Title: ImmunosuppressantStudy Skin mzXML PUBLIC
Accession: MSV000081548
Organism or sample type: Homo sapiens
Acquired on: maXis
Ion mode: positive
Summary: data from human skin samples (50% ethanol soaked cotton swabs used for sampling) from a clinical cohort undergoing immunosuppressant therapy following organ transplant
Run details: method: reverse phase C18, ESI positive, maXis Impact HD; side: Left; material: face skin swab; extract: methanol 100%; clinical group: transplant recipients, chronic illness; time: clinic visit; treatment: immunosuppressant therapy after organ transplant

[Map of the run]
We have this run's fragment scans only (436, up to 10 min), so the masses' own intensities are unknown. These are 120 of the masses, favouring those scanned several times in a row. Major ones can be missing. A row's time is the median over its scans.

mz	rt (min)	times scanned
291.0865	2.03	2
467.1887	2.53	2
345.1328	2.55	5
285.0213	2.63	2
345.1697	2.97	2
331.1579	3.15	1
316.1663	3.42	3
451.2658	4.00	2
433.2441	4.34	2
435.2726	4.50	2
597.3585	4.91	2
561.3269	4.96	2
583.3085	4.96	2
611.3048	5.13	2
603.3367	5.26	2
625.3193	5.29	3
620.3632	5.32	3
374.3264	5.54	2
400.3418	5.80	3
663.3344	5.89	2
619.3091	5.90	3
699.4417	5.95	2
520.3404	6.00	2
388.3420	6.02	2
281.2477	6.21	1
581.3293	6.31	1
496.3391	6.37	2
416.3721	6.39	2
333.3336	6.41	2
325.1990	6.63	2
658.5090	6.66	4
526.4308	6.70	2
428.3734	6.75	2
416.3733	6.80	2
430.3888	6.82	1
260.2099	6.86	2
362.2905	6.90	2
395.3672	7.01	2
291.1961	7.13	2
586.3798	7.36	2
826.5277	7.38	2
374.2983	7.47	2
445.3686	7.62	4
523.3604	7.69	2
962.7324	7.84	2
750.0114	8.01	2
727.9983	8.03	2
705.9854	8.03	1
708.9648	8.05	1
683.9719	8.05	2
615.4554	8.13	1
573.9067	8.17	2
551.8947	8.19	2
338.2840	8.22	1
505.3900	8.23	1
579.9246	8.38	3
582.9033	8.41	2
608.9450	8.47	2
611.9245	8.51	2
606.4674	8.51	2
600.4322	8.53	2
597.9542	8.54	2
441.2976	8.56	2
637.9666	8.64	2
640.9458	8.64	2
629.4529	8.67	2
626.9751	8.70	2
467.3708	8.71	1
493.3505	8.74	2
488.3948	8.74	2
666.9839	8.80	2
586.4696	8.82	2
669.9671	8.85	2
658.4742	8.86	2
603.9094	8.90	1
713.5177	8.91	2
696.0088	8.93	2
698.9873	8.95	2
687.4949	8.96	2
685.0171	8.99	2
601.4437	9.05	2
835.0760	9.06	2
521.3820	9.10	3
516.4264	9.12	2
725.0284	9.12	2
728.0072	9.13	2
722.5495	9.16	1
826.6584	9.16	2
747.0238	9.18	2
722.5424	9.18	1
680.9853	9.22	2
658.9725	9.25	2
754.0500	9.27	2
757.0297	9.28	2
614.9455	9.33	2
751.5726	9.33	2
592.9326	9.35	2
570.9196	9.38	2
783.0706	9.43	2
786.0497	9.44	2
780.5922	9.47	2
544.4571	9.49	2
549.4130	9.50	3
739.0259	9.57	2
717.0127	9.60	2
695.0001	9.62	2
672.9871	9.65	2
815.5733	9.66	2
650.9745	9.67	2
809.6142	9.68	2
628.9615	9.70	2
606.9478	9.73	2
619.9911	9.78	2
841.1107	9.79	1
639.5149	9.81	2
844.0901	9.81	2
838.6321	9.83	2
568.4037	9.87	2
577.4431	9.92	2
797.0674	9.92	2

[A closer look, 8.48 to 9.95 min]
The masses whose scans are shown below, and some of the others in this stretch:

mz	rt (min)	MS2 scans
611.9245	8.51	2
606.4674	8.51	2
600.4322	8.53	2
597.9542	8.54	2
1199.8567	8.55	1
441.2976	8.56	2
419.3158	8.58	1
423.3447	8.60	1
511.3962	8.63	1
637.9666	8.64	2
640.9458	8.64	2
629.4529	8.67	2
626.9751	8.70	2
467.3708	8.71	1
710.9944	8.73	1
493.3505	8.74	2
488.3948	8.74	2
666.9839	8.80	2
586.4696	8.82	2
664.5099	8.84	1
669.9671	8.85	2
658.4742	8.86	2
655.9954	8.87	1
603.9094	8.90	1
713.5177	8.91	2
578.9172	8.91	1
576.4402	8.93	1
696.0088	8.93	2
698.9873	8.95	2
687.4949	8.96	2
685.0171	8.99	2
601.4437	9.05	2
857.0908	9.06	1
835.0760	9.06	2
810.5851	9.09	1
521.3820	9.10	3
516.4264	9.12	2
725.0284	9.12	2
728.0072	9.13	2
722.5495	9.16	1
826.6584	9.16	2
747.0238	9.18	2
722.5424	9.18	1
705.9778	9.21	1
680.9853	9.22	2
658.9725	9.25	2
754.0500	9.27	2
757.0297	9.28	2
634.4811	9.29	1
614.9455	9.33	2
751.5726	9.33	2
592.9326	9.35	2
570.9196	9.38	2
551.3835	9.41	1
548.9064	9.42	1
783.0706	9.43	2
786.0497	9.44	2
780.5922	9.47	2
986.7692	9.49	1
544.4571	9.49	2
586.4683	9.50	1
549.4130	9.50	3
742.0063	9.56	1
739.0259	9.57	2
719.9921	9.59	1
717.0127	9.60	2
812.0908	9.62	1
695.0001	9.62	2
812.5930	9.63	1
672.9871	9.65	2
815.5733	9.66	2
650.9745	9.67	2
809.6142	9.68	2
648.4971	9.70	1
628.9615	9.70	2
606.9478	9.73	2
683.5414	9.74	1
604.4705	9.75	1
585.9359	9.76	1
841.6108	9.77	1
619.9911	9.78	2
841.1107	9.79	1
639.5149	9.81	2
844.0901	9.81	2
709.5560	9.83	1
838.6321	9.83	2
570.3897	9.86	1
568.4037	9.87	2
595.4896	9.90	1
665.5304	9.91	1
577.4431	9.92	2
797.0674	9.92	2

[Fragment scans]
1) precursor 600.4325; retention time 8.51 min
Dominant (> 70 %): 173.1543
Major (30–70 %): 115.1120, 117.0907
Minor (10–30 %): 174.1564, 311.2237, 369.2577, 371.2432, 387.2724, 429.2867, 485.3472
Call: Small ions: 173.1543 C10H21O2+.

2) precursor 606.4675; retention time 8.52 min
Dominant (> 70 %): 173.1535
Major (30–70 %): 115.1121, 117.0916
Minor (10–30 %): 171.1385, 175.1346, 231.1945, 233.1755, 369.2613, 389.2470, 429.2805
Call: Small ions: 171.1385 C10H19O2+, 117.0916 C6H13O2+, 115.1121 C7H15O+.

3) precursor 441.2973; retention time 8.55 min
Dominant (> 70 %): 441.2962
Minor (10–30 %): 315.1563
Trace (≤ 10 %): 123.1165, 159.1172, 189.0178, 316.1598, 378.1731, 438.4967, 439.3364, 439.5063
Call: Ion C26H42NaO4+, likely [M+Na]+ of C26H42O4; structure open.

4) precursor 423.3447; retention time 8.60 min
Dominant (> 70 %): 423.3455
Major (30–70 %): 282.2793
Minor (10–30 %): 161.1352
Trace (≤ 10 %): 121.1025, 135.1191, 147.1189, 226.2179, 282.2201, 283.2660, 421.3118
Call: Unknown.

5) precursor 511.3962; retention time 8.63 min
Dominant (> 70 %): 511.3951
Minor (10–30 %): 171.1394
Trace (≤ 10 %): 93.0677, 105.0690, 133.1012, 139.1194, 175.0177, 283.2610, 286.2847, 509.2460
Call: Small ions: 133.1012 C10H13+.

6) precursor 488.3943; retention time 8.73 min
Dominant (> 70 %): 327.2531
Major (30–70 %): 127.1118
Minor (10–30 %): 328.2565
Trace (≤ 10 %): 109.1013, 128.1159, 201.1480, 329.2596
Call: Ion formula probably C27H54NO6+.
Peak assignments: 109.1013: C8H13+; 127.1118: C8H15O+; 327.2531: C19H35O4+

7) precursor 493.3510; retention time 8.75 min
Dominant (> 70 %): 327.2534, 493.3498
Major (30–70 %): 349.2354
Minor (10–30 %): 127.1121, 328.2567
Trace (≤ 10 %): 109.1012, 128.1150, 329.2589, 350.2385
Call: Ion formula probably C27H50NaO6+.
Peak assignments: 109.1012: C8H13+; 127.1121: C8H15O+; 327.2534: C19H35O4+; 349.2354: C19H34NaO4+; 493.3498: precursor

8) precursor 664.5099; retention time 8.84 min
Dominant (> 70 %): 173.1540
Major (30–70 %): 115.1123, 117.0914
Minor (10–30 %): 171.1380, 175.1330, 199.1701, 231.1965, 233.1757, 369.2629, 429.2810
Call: Small ions: 117.0914 C6H13O2+, 115.1123 C7H15O+.

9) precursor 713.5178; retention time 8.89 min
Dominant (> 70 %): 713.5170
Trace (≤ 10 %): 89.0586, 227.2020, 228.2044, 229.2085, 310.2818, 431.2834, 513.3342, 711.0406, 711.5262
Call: Ion formula probably C38H74NaO10+. This ion alone may not settle the call.

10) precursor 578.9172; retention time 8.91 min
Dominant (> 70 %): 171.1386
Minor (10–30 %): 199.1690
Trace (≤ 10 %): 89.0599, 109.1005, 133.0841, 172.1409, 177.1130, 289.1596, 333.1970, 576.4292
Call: Small ions: 171.1386 C10H19O2+, 109.1005 C8H13+.

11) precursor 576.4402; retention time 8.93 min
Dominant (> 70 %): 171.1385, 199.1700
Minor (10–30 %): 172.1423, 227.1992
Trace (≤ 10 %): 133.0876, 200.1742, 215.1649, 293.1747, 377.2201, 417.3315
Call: Small ions: 171.1385 C10H19O2+.

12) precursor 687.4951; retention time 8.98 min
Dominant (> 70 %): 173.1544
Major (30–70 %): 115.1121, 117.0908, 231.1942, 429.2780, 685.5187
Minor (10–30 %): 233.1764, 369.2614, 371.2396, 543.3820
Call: Small ions: 173.1544 C10H21O2+, 115.1121 C7H15O+.

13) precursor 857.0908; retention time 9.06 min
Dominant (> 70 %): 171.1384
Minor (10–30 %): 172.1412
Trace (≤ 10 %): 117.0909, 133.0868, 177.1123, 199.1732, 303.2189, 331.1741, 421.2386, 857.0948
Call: Small ions: 171.1384 C10H19O2+, 133.0868 C6H13O3+.

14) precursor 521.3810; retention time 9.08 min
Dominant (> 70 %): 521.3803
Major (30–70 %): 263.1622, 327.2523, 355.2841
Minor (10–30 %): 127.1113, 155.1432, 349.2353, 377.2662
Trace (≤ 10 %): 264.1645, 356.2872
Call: Ion C29H54NaO6+, likely [M+Na]+ of C29H54O6; structure open. Confidence 0.95. Class: Glycerolipids.
Peak assignments: 127.1113: C8H15O+; 155.1432: C10H19O+; 263.1622: C14H24NaO3+; 349.2353: C19H34NaO4+; 377.2662: C21H38NaO4+; 521.3803: precursor

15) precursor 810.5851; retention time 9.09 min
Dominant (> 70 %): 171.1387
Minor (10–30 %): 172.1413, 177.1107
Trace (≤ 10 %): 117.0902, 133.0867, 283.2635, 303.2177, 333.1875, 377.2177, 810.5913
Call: Small ions: 171.1387 C10H19O2+, 133.0867 C6H13O3+.

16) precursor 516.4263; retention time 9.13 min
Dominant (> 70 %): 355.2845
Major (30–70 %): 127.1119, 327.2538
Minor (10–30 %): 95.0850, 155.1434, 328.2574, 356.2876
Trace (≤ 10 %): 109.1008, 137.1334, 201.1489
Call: Appears at about the same time as scan 14, and together they fit one molecule, C29H54O6, as [M+Na]+ there and [M+NH4]+ here. That would make the ion C29H58NO6+.
Peak assignments: 95.0850: C7H11+; 109.1008: C8H13+; 127.1119: C8H15O+; 137.1334: C10H17+; 155.1434: C10H19O+; 201.1489: C11H21O3+; 327.2538: C19H35O4+; 355.2845: C21H39O4+

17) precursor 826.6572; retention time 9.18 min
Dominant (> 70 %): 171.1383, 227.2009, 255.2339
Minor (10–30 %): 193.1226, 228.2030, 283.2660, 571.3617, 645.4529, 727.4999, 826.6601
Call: Unknown.

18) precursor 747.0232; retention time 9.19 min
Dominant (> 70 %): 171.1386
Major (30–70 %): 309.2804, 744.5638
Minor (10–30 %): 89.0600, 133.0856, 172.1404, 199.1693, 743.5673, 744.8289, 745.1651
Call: Small ions: 171.1386 C10H19O2+, 89.0600 C4H9O2+.

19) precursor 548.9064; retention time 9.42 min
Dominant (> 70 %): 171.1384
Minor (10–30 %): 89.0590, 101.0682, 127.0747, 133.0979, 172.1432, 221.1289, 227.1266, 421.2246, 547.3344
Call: Small ions: 171.1384 C10H19O2+, 89.0590 C4H9O2+.

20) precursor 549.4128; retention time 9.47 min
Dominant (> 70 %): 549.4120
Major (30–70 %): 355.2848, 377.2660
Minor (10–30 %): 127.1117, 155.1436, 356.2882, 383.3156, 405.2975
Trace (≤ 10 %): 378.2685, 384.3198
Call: Ion C31H58NaO6+, likely [M+Na]+ of C31H58O6; structure open. Confidence 0.99.
Peak assignments: 127.1117: C8H15O+; 155.1436: C10H19O+; 355.2848: C21H39O4+; 377.2660: C21H38NaO4+; 405.2975: C23H42NaO4+; 549.4120: precursor

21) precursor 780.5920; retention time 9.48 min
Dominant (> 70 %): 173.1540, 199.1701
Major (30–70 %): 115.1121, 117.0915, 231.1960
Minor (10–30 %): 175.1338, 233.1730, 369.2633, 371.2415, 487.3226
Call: Small ions: 117.0915 C6H13O2+, 115.1121 C7H15O+.

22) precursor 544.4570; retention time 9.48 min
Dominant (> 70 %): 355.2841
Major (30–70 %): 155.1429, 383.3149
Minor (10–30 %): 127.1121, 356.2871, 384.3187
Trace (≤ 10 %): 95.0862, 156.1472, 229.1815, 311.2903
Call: Elutes with scan 20, and together they fit one molecule, C31H58O6, as [M+Na]+ there and [M+NH4]+ here. That would make the ion C31H62NO6+.
Peak assignments: 95.0862: C7H11+; 127.1121: C8H15O+; 155.1429: C10H19O+; 355.2841: C21H39O4+; 383.3149: C23H43O4+

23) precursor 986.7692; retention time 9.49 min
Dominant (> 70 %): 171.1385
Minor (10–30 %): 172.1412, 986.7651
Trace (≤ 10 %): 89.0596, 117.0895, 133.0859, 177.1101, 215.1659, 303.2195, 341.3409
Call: Ion formula probably C52H106NO15+. What was isolated is the M+2 isotope of that ion. Confidence 0.69.

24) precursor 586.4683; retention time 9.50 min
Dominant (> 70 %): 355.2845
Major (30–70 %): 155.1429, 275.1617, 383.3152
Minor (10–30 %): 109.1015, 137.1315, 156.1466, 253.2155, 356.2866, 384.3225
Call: Ion formula probably C33H64NO7+. Confidence 0.83.
Peak assignments: 109.1015: C8H13+; 137.1315: C10H17+; 155.1429: C10H19O+; 253.2155: C16H29O2+; 355.2845: C21H39O4+; 383.3152: C23H43O4+

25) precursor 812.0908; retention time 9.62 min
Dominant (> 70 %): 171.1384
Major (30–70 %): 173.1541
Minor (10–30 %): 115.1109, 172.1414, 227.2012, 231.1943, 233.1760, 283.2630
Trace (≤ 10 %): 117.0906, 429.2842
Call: Small ions: 173.1541 C10H21O2+, 171.1384 C10H19O2+.

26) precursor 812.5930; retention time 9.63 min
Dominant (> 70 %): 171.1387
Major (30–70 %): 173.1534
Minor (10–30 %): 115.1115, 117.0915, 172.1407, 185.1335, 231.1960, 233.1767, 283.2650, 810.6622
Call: Small ions: 171.1387 C10H19O2+, 117.0915 C6H13O2+.

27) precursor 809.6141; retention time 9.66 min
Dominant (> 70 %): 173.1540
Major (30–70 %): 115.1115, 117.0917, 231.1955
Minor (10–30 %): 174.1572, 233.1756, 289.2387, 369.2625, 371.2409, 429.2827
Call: Small ions: 117.0917 C6H13O2+.

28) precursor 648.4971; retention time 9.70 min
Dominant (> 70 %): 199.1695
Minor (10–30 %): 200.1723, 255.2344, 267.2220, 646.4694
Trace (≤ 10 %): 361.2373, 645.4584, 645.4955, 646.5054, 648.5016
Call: Ion formula probably C35H71NO7P+. Confidence 0.58.
Peak assignments: 199.1695: C12H23O2+; 648.5016: precursor

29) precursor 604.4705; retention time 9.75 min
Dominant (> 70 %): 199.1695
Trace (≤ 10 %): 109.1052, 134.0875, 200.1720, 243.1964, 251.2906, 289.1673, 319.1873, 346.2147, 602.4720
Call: Ion formula probably C33H67NO6P+. Confidence 0.53.
Peak assignments: 199.1695: C12H23O2+; 243.1964: C14H27O3+; 346.2147: C17H33NO4P+

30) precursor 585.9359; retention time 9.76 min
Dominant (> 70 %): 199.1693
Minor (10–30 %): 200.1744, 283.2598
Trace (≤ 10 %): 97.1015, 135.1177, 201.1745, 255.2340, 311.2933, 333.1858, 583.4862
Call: Small ions: 135.1177 C10H15+, 97.1015 C7H13+.

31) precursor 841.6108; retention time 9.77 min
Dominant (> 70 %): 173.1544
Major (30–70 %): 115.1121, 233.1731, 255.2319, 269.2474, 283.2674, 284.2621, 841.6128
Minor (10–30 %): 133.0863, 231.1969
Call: Small ions: 173.1544 C10H21O2+, 133.0863 C6H13O3+, 115.1121 C7H15O+.

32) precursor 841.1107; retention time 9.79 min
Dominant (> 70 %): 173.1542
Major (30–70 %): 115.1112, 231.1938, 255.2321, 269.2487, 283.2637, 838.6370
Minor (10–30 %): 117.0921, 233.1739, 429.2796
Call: Small ions: 173.1542 C10H21O2+, 117.0921 C6H13O2+.

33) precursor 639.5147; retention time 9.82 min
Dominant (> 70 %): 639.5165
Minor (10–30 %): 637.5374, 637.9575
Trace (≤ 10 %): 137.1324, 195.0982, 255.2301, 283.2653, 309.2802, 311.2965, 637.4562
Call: Small ions: 137.1324 C10H17+.

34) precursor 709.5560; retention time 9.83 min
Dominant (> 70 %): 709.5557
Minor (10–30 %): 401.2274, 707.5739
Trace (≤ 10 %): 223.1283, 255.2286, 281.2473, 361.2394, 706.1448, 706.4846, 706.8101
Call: Unknown.

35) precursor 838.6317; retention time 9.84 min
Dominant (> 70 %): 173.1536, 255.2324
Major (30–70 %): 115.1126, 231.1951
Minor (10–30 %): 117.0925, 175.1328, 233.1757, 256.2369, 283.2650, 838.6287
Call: Small ions: 115.1126 C7H15O+.

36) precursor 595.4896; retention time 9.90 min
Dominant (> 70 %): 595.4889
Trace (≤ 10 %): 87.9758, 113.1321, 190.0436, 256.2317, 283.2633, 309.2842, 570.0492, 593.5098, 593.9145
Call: Ion formula probably C34H68NaO6+. This ion alone may not settle the call.

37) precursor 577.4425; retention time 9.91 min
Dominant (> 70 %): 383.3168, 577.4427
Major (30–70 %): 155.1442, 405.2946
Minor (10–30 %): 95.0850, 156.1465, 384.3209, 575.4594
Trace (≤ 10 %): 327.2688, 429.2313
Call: Ion formula C33H62NaO6+; adduct and structure open. This scan alone may not settle the call.

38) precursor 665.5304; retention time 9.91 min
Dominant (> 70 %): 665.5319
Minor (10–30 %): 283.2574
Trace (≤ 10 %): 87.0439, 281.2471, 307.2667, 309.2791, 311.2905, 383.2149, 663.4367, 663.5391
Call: Small ions: 87.0439 C4H7O2+.

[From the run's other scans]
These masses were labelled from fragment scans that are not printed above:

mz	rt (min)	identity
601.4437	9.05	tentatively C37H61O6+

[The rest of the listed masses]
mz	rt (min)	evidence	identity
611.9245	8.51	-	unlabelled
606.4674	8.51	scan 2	unlabelled
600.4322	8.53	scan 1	unlabelled
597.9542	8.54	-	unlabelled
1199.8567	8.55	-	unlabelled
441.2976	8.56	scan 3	probably C26H42O4 [M+Na]+
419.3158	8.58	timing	probably [M+H]+ of the molecule that gives 441.2976 (C26H42O4)
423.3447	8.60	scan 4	unlabelled
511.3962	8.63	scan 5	unlabelled
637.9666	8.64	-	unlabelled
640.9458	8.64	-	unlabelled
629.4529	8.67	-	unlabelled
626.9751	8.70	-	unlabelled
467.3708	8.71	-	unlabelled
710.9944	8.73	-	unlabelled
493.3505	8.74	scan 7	tentatively C27H50NaO6+
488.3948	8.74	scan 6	tentatively C27H54NO6+
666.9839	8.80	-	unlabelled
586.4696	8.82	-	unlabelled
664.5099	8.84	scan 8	unlabelled
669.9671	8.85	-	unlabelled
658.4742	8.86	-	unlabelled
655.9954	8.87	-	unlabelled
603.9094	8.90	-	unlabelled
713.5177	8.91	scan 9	tentatively C38H74NaO10+
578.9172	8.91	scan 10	unlabelled
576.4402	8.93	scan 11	unlabelled
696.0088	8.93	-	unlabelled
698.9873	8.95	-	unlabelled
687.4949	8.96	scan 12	unlabelled
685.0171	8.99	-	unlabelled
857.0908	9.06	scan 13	unlabelled
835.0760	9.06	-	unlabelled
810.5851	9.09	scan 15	unlabelled
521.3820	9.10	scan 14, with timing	probably [M+Na]+ of the molecule that gives 516.4264 (C29H54O6)
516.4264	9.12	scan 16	probably C29H54O6 [M+NH4]+
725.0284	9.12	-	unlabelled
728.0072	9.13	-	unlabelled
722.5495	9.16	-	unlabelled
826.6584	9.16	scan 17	unlabelled
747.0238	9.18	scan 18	unlabelled
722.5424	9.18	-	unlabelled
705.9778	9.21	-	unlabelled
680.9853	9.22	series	probably a PEG-type polymer or detergent, one of a series 44.026 Da apart in neutral mass
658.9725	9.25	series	probably a PEG-type polymer or detergent, one of a series 44.026 Da apart in neutral mass
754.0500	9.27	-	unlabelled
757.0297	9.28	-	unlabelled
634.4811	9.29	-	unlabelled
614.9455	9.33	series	probably a PEG-type polymer or detergent, one of a series 44.026 Da apart in neutral mass
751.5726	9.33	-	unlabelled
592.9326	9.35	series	probably a PEG-type polymer or detergent, one of a series 44.026 Da apart in neutral mass
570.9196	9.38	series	probably a PEG-type polymer or detergent, one of a series 44.026 Da apart in neutral mass
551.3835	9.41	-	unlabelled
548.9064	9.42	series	probably a PEG-type polymer or detergent, one of a series 44.026 Da apart in neutral mass
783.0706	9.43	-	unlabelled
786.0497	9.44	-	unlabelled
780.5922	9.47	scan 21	unlabelled
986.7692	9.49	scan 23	perhaps an isotope peak of C52H106NO15+
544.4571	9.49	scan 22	probably C31H58O6 [M+NH4]+
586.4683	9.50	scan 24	tentatively C33H64NO7+
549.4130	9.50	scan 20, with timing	probably [M+Na]+ of the molecule that gives 544.4571 (C31H58O6)
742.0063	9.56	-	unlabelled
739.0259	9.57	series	probably a PEG-type polymer or detergent, one of a series 44.026 Da apart in neutral mass
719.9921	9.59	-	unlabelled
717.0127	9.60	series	probably a PEG-type polymer or detergent, one of a series 44.026 Da apart in neutral mass
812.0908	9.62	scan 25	unlabelled
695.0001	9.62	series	probably a PEG-type polymer or detergent, one of a series 44.026 Da apart in neutral mass
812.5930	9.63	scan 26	unlabelled
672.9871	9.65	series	probably a PEG-type polymer or detergent, one of a series 44.026 Da apart in neutral mass
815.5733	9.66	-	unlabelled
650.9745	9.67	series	probably a PEG-type polymer or detergent, one of a series 44.026 Da apart in neutral mass
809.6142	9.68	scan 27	unlabelled
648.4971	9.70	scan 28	tentatively C35H71NO7P+
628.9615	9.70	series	probably a PEG-type polymer or detergent, one of a series 44.026 Da apart in neutral mass
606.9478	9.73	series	probably a PEG-type polymer or detergent, one of a series 44.026 Da apart in neutral mass
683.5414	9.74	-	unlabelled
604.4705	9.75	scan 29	tentatively C33H67NO6P+
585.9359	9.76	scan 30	unlabelled
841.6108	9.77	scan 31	unlabelled
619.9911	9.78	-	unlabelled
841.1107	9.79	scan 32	unlabelled
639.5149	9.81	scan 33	unlabelled
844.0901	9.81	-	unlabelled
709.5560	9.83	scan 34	unlabelled
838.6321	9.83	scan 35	unlabelled
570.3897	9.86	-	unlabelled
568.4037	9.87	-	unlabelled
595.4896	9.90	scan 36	tentatively C34H68NaO6+
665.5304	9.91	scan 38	unlabelled
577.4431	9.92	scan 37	probably C33H62NaO6+
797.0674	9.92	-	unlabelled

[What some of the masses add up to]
- At 8.56 min, 2 masses probably come from one molecule, C26H42O4: 441.2976 [M+Na]+ and 419.3158 [M+H]+.
- At 9.12 min, 2 masses probably come from one molecule, C29H54O6: 516.4264 [M+NH4]+ and 521.3820 [M+Na]+.
- At 9.49 min, 2 masses probably come from one molecule, C31H58O6: 544.4571 [M+NH4]+ and 549.4130 [M+Na]+.